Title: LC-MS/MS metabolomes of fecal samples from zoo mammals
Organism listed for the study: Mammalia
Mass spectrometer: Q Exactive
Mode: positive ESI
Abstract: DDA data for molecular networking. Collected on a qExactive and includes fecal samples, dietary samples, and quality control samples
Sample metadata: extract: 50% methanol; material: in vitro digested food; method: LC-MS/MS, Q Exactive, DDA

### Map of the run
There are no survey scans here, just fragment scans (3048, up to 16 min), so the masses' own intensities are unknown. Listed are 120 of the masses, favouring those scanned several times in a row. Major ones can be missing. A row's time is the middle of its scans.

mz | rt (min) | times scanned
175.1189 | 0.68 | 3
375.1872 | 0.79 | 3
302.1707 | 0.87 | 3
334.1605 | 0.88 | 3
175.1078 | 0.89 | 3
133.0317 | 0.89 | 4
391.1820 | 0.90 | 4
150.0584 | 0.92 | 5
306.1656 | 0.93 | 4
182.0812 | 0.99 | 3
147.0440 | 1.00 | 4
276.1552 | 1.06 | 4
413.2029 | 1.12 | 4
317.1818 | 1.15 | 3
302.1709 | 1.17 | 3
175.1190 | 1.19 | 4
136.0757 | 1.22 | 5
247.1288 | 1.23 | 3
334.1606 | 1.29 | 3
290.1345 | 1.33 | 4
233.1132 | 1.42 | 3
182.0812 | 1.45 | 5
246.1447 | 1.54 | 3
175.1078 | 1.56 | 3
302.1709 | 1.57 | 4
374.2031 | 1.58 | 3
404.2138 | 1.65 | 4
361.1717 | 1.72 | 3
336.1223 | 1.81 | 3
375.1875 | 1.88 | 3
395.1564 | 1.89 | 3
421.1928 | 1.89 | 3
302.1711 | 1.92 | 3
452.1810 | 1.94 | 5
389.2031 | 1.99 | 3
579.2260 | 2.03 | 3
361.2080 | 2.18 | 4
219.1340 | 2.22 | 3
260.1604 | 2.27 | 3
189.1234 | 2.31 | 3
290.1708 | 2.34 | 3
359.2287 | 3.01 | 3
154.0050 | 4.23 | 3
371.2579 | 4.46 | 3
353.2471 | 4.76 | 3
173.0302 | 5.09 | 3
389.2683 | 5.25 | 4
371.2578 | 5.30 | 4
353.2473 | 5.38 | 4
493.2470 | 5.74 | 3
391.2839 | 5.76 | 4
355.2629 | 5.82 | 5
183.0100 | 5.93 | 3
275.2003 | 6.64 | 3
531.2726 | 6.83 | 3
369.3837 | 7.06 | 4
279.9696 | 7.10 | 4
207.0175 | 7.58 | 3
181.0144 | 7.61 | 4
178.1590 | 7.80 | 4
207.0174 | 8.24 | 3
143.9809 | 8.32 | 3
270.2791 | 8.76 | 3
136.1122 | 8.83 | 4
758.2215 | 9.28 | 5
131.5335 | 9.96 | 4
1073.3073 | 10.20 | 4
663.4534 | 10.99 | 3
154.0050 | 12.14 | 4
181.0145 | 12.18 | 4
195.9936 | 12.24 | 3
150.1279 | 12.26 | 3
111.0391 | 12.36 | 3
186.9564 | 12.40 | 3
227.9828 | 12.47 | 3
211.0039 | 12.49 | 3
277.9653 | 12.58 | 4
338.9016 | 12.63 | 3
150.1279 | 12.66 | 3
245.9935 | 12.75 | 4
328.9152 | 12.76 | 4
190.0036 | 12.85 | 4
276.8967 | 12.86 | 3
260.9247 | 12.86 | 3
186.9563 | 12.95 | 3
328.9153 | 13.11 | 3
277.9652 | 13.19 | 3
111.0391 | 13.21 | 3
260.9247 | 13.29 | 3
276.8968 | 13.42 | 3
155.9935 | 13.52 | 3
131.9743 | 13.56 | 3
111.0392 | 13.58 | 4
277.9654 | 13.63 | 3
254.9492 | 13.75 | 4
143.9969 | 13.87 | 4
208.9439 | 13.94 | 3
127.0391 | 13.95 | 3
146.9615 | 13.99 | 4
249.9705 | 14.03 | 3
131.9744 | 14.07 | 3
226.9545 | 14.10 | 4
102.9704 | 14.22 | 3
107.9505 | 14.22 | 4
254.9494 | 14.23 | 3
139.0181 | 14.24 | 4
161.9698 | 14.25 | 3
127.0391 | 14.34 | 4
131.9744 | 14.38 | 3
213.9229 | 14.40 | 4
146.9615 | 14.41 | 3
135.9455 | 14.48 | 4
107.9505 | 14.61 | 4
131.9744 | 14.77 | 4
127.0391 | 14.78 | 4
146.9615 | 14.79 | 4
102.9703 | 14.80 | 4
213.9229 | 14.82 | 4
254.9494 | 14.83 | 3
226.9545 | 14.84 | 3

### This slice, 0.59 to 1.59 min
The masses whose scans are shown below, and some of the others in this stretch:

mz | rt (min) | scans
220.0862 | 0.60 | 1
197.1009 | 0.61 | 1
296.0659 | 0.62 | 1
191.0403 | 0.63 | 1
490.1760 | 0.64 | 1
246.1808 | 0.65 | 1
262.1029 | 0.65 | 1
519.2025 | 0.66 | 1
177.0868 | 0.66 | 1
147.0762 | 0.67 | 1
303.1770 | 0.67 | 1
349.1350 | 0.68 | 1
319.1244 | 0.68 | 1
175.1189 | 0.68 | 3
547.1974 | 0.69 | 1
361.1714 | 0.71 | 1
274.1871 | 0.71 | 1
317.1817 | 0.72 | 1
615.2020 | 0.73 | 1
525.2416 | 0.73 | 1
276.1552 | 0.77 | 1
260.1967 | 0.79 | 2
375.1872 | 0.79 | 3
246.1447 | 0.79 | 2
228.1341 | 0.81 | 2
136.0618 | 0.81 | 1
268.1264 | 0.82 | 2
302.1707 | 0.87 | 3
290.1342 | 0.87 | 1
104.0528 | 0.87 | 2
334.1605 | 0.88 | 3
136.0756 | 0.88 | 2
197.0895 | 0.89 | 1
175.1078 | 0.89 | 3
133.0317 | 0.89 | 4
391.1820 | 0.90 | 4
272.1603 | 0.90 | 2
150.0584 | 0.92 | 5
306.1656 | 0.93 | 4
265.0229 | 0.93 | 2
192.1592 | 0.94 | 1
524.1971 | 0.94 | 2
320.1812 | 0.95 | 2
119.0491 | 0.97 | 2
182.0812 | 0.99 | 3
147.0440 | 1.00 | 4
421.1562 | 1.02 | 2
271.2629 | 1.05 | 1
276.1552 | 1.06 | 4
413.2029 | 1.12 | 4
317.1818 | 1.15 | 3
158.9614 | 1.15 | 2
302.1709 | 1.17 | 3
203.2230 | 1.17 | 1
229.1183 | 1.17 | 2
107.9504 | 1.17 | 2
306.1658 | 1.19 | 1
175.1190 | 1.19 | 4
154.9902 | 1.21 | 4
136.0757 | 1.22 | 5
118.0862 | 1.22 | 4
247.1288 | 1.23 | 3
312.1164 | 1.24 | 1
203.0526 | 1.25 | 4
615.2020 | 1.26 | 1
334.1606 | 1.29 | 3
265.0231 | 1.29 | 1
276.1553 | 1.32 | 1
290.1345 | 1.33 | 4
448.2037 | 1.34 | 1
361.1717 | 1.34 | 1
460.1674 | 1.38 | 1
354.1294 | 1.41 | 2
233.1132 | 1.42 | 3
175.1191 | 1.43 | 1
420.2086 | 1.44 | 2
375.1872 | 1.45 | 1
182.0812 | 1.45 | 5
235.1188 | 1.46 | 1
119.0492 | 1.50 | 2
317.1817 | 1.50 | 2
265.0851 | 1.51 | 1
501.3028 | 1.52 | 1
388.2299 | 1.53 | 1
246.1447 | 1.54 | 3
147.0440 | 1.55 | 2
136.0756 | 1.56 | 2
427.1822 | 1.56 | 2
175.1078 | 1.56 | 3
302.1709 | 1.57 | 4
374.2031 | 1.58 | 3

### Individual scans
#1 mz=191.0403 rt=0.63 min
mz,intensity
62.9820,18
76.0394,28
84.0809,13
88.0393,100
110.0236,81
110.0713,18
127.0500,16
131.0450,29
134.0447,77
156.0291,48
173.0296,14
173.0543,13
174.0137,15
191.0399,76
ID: Mass differences fit NH3 to 174.0137, H2O to 173.0296. No confident formula. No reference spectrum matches.

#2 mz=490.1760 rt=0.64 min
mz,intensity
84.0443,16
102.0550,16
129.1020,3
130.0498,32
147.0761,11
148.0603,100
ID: Probably not a sample metabolite as such: magnesium adduct ion, MgC17H30N4O11+.

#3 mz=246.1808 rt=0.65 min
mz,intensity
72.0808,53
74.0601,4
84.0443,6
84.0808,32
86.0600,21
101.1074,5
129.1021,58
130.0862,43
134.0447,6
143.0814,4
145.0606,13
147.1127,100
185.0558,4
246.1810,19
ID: Tentatively Valyllysine, CC(C)C(N)C(=O)NC(CCCCN)C(=O)O or a related isomer (C11H23N3O3, [M+H]+). Class: Carboxylic acids and derivatives.
Peak assignments:
  72.0808 C4H10N+
  84.0443 C4H6NO+
  84.0808 C5H10N+
  86.0600 C4H8NO+
  101.1074 C5H13N2+
  129.1021 C6H13N2O+
  130.0862 C6H12NO2+
  143.0814 C6H11N2O2+
  145.0606 C5H9N2O3+
  147.1127 C6H15N2O2+
  246.1810 C11H24N3O3+ (precursor)

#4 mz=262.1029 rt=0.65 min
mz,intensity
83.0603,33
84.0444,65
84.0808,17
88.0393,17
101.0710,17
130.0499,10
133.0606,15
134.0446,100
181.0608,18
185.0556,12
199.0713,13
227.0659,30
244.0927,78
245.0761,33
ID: Tentatively Gln-Asp, NC(=O)CCC(N)C(=O)NC(CC(=O)O)C(=O)O or a related isomer (C9H15N3O6, [M+H]+).
Peak assignments:
  83.0603 C4H7N2+
  84.0444 C4H6NO+
  84.0808 C5H10N+
  88.0393 C3H6NO2+
  101.0710 C4H9N2O+
  130.0499 C5H8NO3+
  133.0606 C4H9N2O3+
  134.0446 C4H8NO4+
  181.0608 C8H9N2O3+
  185.0556 C7H9N2O4+
  199.0713 C8H11N2O4+
  227.0659 C9H11N2O5+
  244.0927 C9H14N3O5+
  245.0761 C9H13N2O6+

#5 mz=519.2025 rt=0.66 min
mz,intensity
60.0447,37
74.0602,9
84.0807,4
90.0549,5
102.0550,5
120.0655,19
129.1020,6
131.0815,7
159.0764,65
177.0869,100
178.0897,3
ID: Tentative formulas, best first: C18H35N2O15+ 0.44; C31H27N4O4+ 0.13. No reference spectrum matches.

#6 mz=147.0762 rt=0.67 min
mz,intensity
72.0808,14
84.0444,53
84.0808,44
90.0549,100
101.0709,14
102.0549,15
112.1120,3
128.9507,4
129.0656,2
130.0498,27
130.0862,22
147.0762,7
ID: The ion is C5H11N2O3+. Class: Carboxylic acids and derivatives.
Peak assignments:
  72.0808 C4H10N+
  84.0444 C4H6NO+
  90.0549 C3H8NO2+
  101.0709 C4H9N2O+
  102.0549 C4H8NO2+
  130.0498 C5H8NO3+
  147.0762 C5H11N2O3+ (precursor)

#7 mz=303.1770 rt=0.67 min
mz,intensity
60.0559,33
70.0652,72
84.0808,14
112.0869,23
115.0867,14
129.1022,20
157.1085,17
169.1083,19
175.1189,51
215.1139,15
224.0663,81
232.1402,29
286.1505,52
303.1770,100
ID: The ion is C11H23N6O4+. Class: Carboxylic acids and derivatives.
Peak assignments:
  70.0652 C4H8N+
  84.0808 C5H10N+
  112.0869 C5H10N3+
  115.0867 C5H11N2O+
  129.1022 C6H13N2O+
  157.1085 C6H13N4O+
  169.1083 C7H13N4O+
  175.1189 C6H15N4O2+
  215.1139 C8H15N4O3+
  232.1402 C8H18N5O3+
  286.1505 C11H20N5O4+
  303.1770 C11H23N6O4+ (precursor)

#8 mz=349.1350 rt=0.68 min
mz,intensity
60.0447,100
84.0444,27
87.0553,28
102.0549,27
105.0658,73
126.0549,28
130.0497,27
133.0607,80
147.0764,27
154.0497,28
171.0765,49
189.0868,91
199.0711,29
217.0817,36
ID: Tentatively Ser-Glu-Asn, NC(=O)CC(NC(=O)C(CCC(=O)O)NC(=O)C(N)CO)C(=O)O or a related isomer (C12H20N4O8, [M+H]+).
Peak assignments:
  60.0447 C2H6NO+
  84.0444 C4H6NO+
  87.0553 C3H7N2O+
  102.0549 C4H8NO2+
  105.0658 C3H9N2O2+
  126.0549 C6H8NO2+
  130.0497 C5H8NO3+
  133.0607 C4H9N2O3+
  147.0764 C5H11N2O3+
  154.0497 C7H8NO3+
  171.0765 C7H11N2O3+
  189.0868 C7H13N2O4+
  199.0711 C8H11N2O4+
  217.0817 C8H13N2O5+

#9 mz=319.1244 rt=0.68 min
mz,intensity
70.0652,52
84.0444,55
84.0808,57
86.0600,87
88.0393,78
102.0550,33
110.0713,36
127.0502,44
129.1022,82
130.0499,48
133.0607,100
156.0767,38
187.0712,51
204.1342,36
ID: Ion formula probably C11H19N4O7+.
Peak assignments:
  70.0652 C4H8N+
  84.0444 C4H6NO+
  84.0808 C5H10N+
  86.0600 C4H8NO+
  88.0393 C3H6NO2+
  102.0550 C4H8NO2+
  110.0713 C5H8N3+
  127.0502 C5H7N2O2+
  129.1022 C6H13N2O+
  130.0499 C5H8NO3+
  133.0607 C4H9N2O3+
  156.0767 C6H10N3O2+
  187.0712 C7H11N2O4+
  204.1342 C8H18N3O3+
Candidates for C11H18N4O7 [M+H]+, with the chance of each:
  5% Gly-Glu-Asn, NCC(=O)NC(CCC(=O)O)C(=O)NC(CC(N)=O)C(=O)O
  4% Ala-Asp-Asn, CC(N)C(=O)NC(CC(=O)O)C(=O)NC(CC(N)=O)C(=O)O
  3% Glu-Gly-Asn, NC(=O)CC(NC(=O)CNC(=O)C(N)CCC(=O)O)C(=O)O
  88% other

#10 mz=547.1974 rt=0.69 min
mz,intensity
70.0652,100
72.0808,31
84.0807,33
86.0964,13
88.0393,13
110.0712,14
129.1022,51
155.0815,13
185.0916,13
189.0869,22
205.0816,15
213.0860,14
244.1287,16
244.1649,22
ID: Tentative formulas, best first: C32H27N4O5+ 0.19. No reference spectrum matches.

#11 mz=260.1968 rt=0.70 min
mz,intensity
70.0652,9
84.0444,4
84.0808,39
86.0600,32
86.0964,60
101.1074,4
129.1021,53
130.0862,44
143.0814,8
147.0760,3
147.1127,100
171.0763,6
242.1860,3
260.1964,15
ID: Likely formula C12H25N3O3 ([M+H]+, ion C12H26N3O3+). Class: Carboxylic acids and derivatives.
Peak assignments:
  70.0652 C4H8N+
  84.0808 C5H10N+
  86.0600 C4H8NO+
  86.0964 C5H12N+
  129.1021 C6H13N2O+
  130.0862 C6H12NO2+
  143.0814 C6H11N2O2+
  147.1127 C6H15N2O2+
  260.1964 C12H26N3O3+ (precursor)
Candidates for C12H25N3O3 [M+H]+, with the chance of each:
  20% isoleucyl-lysine, CCC(C)C(N)C(=O)NC(CCCCN)C(=O)O
  12% leucyllysine, CC(C)CC(N)C(=O)NC(CCCCN)C(=O)O
  68% other

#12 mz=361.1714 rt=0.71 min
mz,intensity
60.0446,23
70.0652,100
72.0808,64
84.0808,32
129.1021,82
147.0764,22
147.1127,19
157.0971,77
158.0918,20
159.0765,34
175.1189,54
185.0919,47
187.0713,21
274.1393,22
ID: Likely formula C14H24N4O7 ([M+H]+, ion C14H25N4O7+).
Peak assignments:
  60.0446 C2H6NO+
  70.0652 C4H8N+
  72.0808 C4H10N+
  84.0808 C5H10N+
  129.1021 C6H13N2O+
  147.0764 C5H11N2O3+
  147.1127 C6H15N2O2+
  157.0971 C7H13N2O2+
  158.0918 C6H12N3O2+
  159.0765 C6H11N2O3+
  175.1189 C6H15N4O2+
  185.0919 C8H13N2O3+
  187.0713 C7H11N2O4+
  274.1393 C11H20N3O5+

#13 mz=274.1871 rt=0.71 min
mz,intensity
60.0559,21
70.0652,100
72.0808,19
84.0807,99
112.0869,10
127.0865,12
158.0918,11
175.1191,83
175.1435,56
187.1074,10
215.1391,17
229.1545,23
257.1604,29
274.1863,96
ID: Level 3: related to the [M+H]+ ion of 2-(2-amino-5-carbamimidamidopentanamido)-3-methylpentanoic acid, CCC(C)C(NC(=O)C(N)CCCN=C(N)N)C(=O)O, with -CH2 (-14.0157 Da). Formula C11H23N5O3, [M+H]+. Treat the relationship as a lead only.
Peak assignments:
  70.0652 C4H8N+
  72.0808 C4H10N+
  84.0807 C5H10N+
  112.0869 C5H10N3+
  158.0918 C6H12N3O2+
  175.1191 C6H15N4O2+
  215.1391 C10H19N2O3+
  257.1604 C11H21N4O3+
  274.1863 C11H24N5O3+ (precursor)

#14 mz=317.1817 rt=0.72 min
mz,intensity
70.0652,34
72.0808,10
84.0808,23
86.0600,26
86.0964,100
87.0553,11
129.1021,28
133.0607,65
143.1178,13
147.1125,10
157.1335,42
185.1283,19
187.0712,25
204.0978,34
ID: Tentatively Ile-Ala-Asn, CCC(C)C(N)C(=O)NC(C)C(=O)NC(CC(N)=O)C(=O)O or a related isomer (C13H24N4O5, [M+H]+). Class: Polypeptides.
Peak assignments:
  70.0652 C4H8N+
  72.0808 C4H10N+
  84.0808 C5H10N+
  86.0600 C4H8NO+
  86.0964 C5H12N+
  87.0553 C3H7N2O+
  129.1021 C6H13N2O+
  133.0607 C4H9N2O3+
  143.1178 C7H15N2O+
  147.1125 C6H15N2O2+
  157.1335 C8H17N2O+
  185.1283 C9H17N2O2+
  187.0712 C7H11N2O4+
  204.0978 C7H14N3O4+
Candidates for C13H24N4O5 [M+H]+, with the chance of each:
  41% Ile-Ala-Asn, CCC(C)C(N)C(=O)NC(C)C(=O)NC(CC(N)=O)C(=O)O
  59% other

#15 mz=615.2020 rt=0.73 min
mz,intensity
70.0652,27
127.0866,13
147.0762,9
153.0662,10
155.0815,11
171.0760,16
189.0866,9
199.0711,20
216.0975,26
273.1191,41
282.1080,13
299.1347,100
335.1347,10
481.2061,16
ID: Likely formula C20H35N6O14P ([M+H]+, ion C20H36N6O14P+). Class: Carboxylic acids and derivatives.
Peak assignments:
  70.0652 C4H8N+
  127.0866 C6H11N2O+
  147.0762 C5H11N2O3+
  153.0662 C7H9N2O2+
  155.0815 C7H11N2O2+
  216.0975 C8H14N3O4+
  273.1191 C10H17N4O5+
  282.1080 C12H16N3O5+
  299.1347 C12H19N4O5+
  481.2061 C18H34N4O9P+
Candidates for C20H35N6O14P [M+H]+, with the chance of each:
  15% CC(NC(=O)C(N)CCC(=O)O)C(=O)NC(C(=O)NC(COP(=O)(O)O)C(=O)NC(CCC(N)=O)C(=O)O)C(C)O (in silico)
  85% other

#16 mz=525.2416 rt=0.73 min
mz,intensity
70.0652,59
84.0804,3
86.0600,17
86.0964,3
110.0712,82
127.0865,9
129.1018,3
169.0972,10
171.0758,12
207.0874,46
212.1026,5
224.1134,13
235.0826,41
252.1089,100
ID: No confident formula. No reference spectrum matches.

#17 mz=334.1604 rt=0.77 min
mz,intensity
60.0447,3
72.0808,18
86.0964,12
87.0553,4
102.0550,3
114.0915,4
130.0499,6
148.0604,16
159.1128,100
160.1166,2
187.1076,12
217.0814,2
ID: Tentatively Ser-Val-Glu, CC(C)C(NC(=O)C(N)CO)C(=O)NC(CCC(=O)O)C(=O)O or a related isomer (C13H23N3O7, [M+H]+).
Peak assignments:
  72.0808 C4H10N+
  86.0964 C5H12N+
  114.0915 C6H12NO+
  130.0499 C5H8NO3+
  148.0604 C5H10NO4+
  159.1128 C7H15N2O2+
  187.1076 C8H15N2O3+

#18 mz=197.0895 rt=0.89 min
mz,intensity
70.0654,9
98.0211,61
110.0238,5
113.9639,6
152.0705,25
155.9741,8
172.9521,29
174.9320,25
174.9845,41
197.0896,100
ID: No confident formula. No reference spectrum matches.

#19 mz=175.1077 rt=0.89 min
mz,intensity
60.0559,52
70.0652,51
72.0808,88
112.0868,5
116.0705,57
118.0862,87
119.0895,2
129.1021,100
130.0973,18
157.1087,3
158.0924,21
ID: Level 3: C7H14N2O3 | [M+H]+ | Gly-Val or isomer | CC(C)C(NC(=O)CN)C(=O)O.
Peak assignments:
  70.0652 C4H8N+
  72.0808 C4H10N+
  116.0705 C5H10NO2+
  118.0862 C5H12NO2+
  129.1021 C6H13N2O+

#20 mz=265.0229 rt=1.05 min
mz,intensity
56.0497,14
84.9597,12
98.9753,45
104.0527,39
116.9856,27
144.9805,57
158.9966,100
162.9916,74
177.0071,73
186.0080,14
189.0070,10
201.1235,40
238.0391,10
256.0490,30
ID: Reads as metal adduct ion.

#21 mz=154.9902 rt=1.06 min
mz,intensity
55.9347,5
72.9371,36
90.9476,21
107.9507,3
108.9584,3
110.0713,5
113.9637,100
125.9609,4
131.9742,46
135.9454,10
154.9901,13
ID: Reads as inorganic or metal-containing ion.

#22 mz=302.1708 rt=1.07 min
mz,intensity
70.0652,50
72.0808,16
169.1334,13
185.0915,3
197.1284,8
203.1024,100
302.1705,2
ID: Tentatively Val-Pro-Ser, CC(C)C(N)C(=O)N1CCCC1C(=O)NC(CO)C(=O)O or a related isomer (C13H23N3O5, [M+H]+).
Peak assignments:
  70.0652 C4H8N+
  72.0808 C4H10N+
  169.1334 C9H17N2O+
  197.1284 C10H17N2O2+
  203.1024 C8H15N2O4+
  302.1705 C13H24N3O5+ (precursor)

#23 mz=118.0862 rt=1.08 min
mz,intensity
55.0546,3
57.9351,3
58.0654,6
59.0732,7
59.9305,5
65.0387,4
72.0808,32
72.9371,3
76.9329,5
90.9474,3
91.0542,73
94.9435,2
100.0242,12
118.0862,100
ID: The ion is C5H12NO2+. Possibly formed in the source.

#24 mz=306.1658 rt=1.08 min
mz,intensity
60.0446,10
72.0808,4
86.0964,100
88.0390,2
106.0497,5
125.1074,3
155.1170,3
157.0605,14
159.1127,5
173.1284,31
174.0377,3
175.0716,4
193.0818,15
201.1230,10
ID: Tentatively Leu-Ser-Ser, CC(C)CC(N)C(=O)NC(CO)C(=O)NC(CO)C(=O)O or a related isomer (C12H23N3O6, [M+H]+). Class: Polypeptides.
Peak assignments:
  60.0446 C2H6NO+
  86.0964 C5H12N+
  106.0497 C3H8NO3+
  157.0605 C6H9N2O3+
  159.1127 C7H15N2O2+
  173.1284 C8H17N2O2+
  175.0716 C6H11N2O4+
  193.0818 C6H13N2O5+
  201.1230 C9H17N2O3+
Candidates for C12H23N3O6 [M+H]+, with the chance of each:
  39% Leu-Ser-Ser, CC(C)CC(N)C(=O)NC(CO)C(=O)NC(CO)C(=O)O
  8% Ile-Ser-Ser, CCC(C)C(N)C(=O)NC(CO)C(=O)NC(CO)C(=O)O
  53% other

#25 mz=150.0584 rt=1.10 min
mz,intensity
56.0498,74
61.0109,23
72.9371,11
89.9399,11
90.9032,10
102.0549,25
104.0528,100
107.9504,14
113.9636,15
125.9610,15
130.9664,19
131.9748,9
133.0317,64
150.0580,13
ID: Likely Methionine, CSCCC(N)C(=O)O (C5H11NO2S, [M+H]+). Class: Carboxylic acids and derivatives.
Peak assignments:
  56.0498 C3H6N+
  61.0109 C2H5S+
  102.0549 C4H8NO2+
  104.0528 C4H10NS+
  133.0317 C5H9O2S+
  150.0580 C5H12NO2S+ (precursor)
Candidates for C5H11NO2S [M+H]+, with the chance of each:
  89% Methionine, CSCCC(N)C(=O)O
  11% other

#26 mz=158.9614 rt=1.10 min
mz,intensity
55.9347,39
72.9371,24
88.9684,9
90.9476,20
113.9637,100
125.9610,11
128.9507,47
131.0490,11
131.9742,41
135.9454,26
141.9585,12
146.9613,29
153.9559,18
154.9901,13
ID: Reads as salt cluster ion.

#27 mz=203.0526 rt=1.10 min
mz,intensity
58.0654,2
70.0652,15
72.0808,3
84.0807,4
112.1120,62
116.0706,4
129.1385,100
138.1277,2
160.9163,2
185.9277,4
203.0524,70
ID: No confident formula. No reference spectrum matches.

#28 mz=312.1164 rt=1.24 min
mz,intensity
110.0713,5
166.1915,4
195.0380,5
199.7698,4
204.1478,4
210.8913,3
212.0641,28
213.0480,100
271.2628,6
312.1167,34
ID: Likely formula C11H19N3O6 ([M+Na]+, ion C11H19N3NaO6+).
Peak assignments:
  110.0713 C5H8N3+
  195.0380 C6H8N2NaO4+
  212.0641 C6H11N3NaO4+
  213.0480 C6H10N2NaO5+
  312.1167 C11H19N3NaO6+ (precursor)
Candidates for C11H19N3O6 [M+Na]+, with the chance of each:
  11% Gly-Asp-Val, CC(C)C(NC(=O)C(CC(=O)O)NC(=O)CN)C(=O)O
  3% Asp-Gly-Val, CC(C)C(NC(=O)CNC(=O)C(N)CC(=O)O)C(=O)O
  86% other

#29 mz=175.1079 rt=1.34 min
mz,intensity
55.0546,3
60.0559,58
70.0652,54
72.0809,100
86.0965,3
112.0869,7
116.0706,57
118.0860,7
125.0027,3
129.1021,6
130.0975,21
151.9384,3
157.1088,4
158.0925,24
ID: Likely formula C7H14N2O3 ([M+H]+, ion C7H15N2O3+). Class: Carboxylic acids and derivatives.
Peak assignments:
  70.0652 C4H8N+
  72.0809 C4H10N+
  116.0706 C5H10NO2+
  118.0860 C5H12NO2+
  129.1021 C6H13N2O+
Candidates for C7H14N2O3 [M+H]+, with the chance of each:
  50% Gly-Val, CC(C)C(NC(=O)CN)C(=O)O
  50% other

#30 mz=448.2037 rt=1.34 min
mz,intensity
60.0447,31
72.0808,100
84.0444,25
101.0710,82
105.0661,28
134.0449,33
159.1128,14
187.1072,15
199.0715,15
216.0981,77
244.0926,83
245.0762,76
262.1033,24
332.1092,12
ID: Likely formula C17H29N5O9 ([M+H]+, ion C17H30N5O9+). Class: Carboxylic acids and derivatives.
Peak assignments:
  60.0447 C2H6NO+
  72.0808 C4H10N+
  84.0444 C4H6NO+
  101.0710 C4H9N2O+
  105.0661 C3H9N2O2+
  134.0449 C4H8NO4+
  159.1128 C7H15N2O2+
  187.1072 C8H15N2O3+
  199.0715 C8H11N2O4+
  216.0981 C8H14N3O4+
  244.0926 C9H14N3O5+
  245.0762 C9H13N2O6+
  262.1033 C9H16N3O6+
  332.1092 C12H18N3O8+
Candidates for C17H29N5O9 [M+H]+, with the chance of each:
  15% CC(C)C(N)C(=O)NC(CO)C(=O)NC(CCC(N)=O)C(=O)NC(CC(=O)O)C(=O)O (in silico)
  85% other

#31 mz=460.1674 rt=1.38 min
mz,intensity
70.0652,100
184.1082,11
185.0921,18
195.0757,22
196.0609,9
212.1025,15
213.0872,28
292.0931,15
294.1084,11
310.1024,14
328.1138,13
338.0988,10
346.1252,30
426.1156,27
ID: Likely formula C17H25N5O10 ([M+H]+, ion C17H26N5O10+).
Peak assignments:
  70.0652 C4H8N+
  184.1082 C8H14N3O2+
  185.0921 C8H13N2O3+
  195.0757 C9H11N2O3+
  212.1025 C9H14N3O3+
  213.0872 C9H13N2O4+
  292.0931 C13H14N3O5+
  294.1084 C13H16N3O5+
  310.1024 C13H16N3O6+
  328.1138 C13H18N3O7+
  338.0988 C14H16N3O7+
  346.1252 C13H20N3O8+
Candidates for C17H25N5O10 [M+H]+, with the chance of each:
  20% NC(=O)CC(N)C(=O)N1CCCC1C(=O)NC(CC(=O)O)C(=O)NC(CC(=O)O)C(=O)O (in silico)
  80% other

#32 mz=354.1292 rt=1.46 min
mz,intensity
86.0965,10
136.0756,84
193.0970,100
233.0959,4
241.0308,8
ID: Likely formula C15H19N3O7 ([M+H]+, ion C15H20N3O7+). Class: Carboxylic acids and derivatives.
Peak assignments:
  86.0965 C5H12N+
  136.0756 C8H10NO+
  193.0970 C10H13N2O2+
Candidates for C15H19N3O7 [M+H]+, with the chance of each:
  50% Gly-Tyr-Asp, NCC(=O)NC(Cc1ccc(O)cc1)C(=O)NC(CC(=O)O)C(=O)O
  50% other

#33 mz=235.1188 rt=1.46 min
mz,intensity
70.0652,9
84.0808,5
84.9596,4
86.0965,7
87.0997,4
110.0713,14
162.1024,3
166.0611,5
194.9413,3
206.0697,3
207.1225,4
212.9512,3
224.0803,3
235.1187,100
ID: C11H14N4O2, seen as [M+H]+; assigned to Cyclo(his-pro), O=C1C(Cc2cnc[nH]2)N=C(O)C2CCCN12.
Peak assignments:
  70.0652 C4H8N+ pyrrolinium (proline/pyrrolidine immonium)
  84.0808 C5H10N+
  86.0965 C5H12N+
  110.0713 C5H8N3+ histidine immonium
  162.1024 C9H12N3+
  166.0611 C7H8N3O2+
  235.1187 C11H15N4O2+ (precursor)
Candidates for C11H14N4O2 [M+H]+, with the chance of each:
  100% Cyclo(his-pro), O=C1C(Cc2cnc[nH]2)N=C(O)C2CCCN12
  0% other

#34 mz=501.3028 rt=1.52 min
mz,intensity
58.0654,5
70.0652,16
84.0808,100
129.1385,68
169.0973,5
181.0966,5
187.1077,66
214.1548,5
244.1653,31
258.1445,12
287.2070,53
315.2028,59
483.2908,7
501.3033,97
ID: Likely formula C22H40N6O7 ([M+H]+, ion C22H41N6O7+). Class: Polypeptides.
Peak assignments:
  58.0654 C3H8N+
  70.0652 C4H8N+
  84.0808 C5H10N+
  129.1385 C7H17N2+
  169.0973 C8H13N2O2+
  181.0966 C9H13N2O2+
  187.1077 C8H15N2O3+
  214.1548 C10H20N3O2+
  244.1653 C11H22N3O3+
  258.1445 C11H20N3O4+
  287.2070 C13H27N4O3+
  315.2028 C14H27N4O4+
  483.2908 C22H39N6O6+
  501.3033 C22H41N6O7+ (precursor)
Candidates for C22H40N6O7 [M+H]+, with the chance of each:
  14% CC(NC(=O)C1CCCN1C(=O)C(C)NC(=O)C(CO)NC(=O)C(N)CCCCN(C)C)C(=O)O (in silico)
  86% other

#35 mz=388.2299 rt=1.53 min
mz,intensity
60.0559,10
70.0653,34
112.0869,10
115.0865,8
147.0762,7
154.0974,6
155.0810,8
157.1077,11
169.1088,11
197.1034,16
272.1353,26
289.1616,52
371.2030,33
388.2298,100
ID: Likely formula C15H29N7O5 ([M+H]+, ion C15H30N7O5+).
Peak assignments:
  70.0653 C4H8N+
  112.0869 C5H10N3+
  115.0865 C5H11N2O+
  147.0762 C5H11N2O3+
  154.0974 C7H12N3O+
  155.0810 C7H11N2O2+
  157.1077 C6H13N4O+
  169.1088 C7H13N4O+
  197.1034 C8H13N4O2+
  272.1353 C10H18N5O4+
  289.1616 C10H21N6O4+
  371.2030 C15H27N6O5+
  388.2298 C15H30N7O5+ (precursor)
Candidates for C15H29N7O5 [M+H]+, with the chance of each:
  14% Val-Arg-Asn, CC(C)C(N)C(=O)NC(CCCN=C(N)N)C(=O)NC(CC(N)=O)C(=O)O
  13% Val-Asn-Arg, CC(C)C(N)C(=O)NC(CC(N)=O)C(=O)NC(CCCN=C(N)N)C(=O)O
  3% CC(C)C(N)C(=O)NCC(=O)NCC(=O)NC(CCCNC(=N)N)C(=O)O (in silico)
  70% other

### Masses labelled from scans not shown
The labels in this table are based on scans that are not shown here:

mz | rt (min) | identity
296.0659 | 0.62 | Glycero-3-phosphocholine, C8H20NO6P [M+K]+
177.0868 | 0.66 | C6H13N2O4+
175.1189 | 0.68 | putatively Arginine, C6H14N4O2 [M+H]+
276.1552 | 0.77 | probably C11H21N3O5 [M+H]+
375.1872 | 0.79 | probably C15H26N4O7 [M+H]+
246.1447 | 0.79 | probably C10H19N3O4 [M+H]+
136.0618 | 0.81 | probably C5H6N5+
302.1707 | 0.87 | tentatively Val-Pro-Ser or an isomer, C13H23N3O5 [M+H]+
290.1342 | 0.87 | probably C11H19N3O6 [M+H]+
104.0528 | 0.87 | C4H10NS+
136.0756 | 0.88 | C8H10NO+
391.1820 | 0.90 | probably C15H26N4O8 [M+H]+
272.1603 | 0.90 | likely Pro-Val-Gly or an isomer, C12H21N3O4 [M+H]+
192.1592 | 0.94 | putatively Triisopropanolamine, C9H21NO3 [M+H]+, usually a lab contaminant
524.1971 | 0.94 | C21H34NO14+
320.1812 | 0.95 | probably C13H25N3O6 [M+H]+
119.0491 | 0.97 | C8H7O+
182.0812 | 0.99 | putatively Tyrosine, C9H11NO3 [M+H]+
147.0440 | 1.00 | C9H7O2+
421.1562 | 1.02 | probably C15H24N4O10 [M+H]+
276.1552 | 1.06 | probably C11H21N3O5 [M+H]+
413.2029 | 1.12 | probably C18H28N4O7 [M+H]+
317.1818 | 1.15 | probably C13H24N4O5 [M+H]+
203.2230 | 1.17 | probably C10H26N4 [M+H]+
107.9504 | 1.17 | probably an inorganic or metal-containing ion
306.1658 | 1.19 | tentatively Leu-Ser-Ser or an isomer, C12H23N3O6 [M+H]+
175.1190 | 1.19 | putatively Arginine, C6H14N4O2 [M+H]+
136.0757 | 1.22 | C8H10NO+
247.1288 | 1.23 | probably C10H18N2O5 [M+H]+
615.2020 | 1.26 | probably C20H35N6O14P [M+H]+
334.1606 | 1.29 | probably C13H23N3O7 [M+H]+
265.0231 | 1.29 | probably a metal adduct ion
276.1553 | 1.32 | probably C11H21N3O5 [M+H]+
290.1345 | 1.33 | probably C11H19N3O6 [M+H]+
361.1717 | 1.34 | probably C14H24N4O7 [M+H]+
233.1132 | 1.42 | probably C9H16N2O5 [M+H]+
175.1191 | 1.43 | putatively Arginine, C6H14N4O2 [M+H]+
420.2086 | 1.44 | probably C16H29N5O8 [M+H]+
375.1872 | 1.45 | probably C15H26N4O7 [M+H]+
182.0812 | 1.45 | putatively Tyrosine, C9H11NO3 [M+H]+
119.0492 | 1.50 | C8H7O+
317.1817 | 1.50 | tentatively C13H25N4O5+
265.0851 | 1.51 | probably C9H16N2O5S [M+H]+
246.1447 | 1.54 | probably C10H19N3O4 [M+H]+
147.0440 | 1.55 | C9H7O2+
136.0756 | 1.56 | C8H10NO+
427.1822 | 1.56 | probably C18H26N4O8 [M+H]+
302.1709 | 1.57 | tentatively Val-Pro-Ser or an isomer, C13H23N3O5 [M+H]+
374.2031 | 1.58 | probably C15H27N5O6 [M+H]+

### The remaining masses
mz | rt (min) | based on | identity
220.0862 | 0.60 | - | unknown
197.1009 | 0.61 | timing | probably [M+Na]+ of the molecule that gives 175.1189 (putatively Arginine)
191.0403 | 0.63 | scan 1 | unknown
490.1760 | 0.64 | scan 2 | probably a magnesium adduct ion
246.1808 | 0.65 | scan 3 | tentatively Valyllysine or an isomer, C11H23N3O3 [M+H]+
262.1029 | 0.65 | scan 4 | tentatively Gln-Asp or an isomer, C9H15N3O6 [M+H]+
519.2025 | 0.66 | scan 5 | unknown
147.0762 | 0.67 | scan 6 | C5H11N2O3+
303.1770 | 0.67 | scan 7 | C11H23N6O4+
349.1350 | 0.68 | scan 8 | tentatively Ser-Glu-Asn or an isomer, C12H20N4O8 [M+H]+
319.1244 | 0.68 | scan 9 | tentatively C11H19N4O7+
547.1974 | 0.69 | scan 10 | unknown
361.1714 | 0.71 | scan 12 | probably C14H24N4O7 [M+H]+
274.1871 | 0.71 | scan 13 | probably C11H23N5O3 [M+H]+
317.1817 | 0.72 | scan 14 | tentatively Ile-Ala-Asn or an isomer, C13H24N4O5 [M+H]+
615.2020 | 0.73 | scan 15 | probably C20H35N6O14P [M+H]+
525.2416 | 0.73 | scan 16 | unknown
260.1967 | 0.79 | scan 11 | probably C12H25N3O3 [M+H]+
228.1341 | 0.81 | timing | probably [M+H-H2O]+ of the molecule that gives 246.1447 (C10H19N3O4)
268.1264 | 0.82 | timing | probably [M+Na]+ of the molecule that gives 246.1447 (C10H19N3O4)
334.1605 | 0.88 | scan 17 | tentatively Ser-Val-Glu or an isomer, C13H23N3O7 [M+H]+
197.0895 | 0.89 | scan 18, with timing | probably [M+Na]+ of the molecule that gives 175.1078 (tentatively Gly-Val or an isomer)
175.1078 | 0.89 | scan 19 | tentatively Gly-Val or an isomer, C7H14N2O3 [M+H]+
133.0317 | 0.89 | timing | probably [M+H-NH3]+ of the molecule that gives 150.0584 (likely Methionine)
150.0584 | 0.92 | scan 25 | likely Methionine, C5H11NO2S [M+H]+
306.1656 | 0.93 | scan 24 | tentatively Leu-Ser-Ser or an isomer, C12H23N3O6 [M+H]+
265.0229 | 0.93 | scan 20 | probably a metal adduct ion
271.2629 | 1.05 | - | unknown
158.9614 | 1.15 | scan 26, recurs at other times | probably a salt cluster ion (perhaps background, or a peak's tail)
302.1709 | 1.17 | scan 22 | tentatively Val-Pro-Ser or an isomer, C13H23N3O5 [M+H]+
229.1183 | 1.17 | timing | probably [M+H-H2O]+ of the molecule that gives 247.1288 (C10H18N2O5)
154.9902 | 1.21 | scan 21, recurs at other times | probably an inorganic or metal-containing ion (perhaps background, or a peak's tail)
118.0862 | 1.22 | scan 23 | probably C5H12NO2+
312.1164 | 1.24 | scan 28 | probably C11H19N3O6 [M+Na]+
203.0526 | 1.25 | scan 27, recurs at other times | unknown (perhaps background, or a peak's tail)
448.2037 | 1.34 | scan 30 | probably C17H29N5O9 [M+H]+
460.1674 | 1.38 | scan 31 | probably C17H25N5O10 [M+H]+
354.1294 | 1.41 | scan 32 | probably C15H19N3O7 [M+H]+
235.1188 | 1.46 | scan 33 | Cyclo(his-pro), C11H14N4O2 [M+H]+
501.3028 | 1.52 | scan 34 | probably C22H40N6O7 [M+H]+
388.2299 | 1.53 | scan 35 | probably C15H29N7O5 [M+H]+
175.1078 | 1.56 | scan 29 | probably C7H14N2O3 [M+H]+

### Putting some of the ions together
- At 0.68 min, 2 masses probably come from one molecule, putatively Arginine (C6H14N4O2): 175.1189 [M+H]+ and 197.1009 [M+Na]+.
- At 0.79 min, 3 masses probably come from one molecule, C10H19N3O4: 246.1447 [M+H]+, 268.1264 [M+Na]+ and 228.1341 [M+H-H2O]+.
- At 0.89 min, 2 masses probably come from one molecule, tentatively Gly-Val or an isomer (C7H14N2O3): 175.1078 [M+H]+ and 197.0895 [M+Na]+.
- At 0.92 min, 2 masses probably come from one molecule, likely Methionine (C5H11NO2S): 150.0584 [M+H]+ and 133.0317 [M+H-NH3]+.
- At 1.23 min, 2 masses probably come from one molecule, C10H18N2O5: 247.1288 [M+H]+ and 229.1183 [M+H-H2O]+.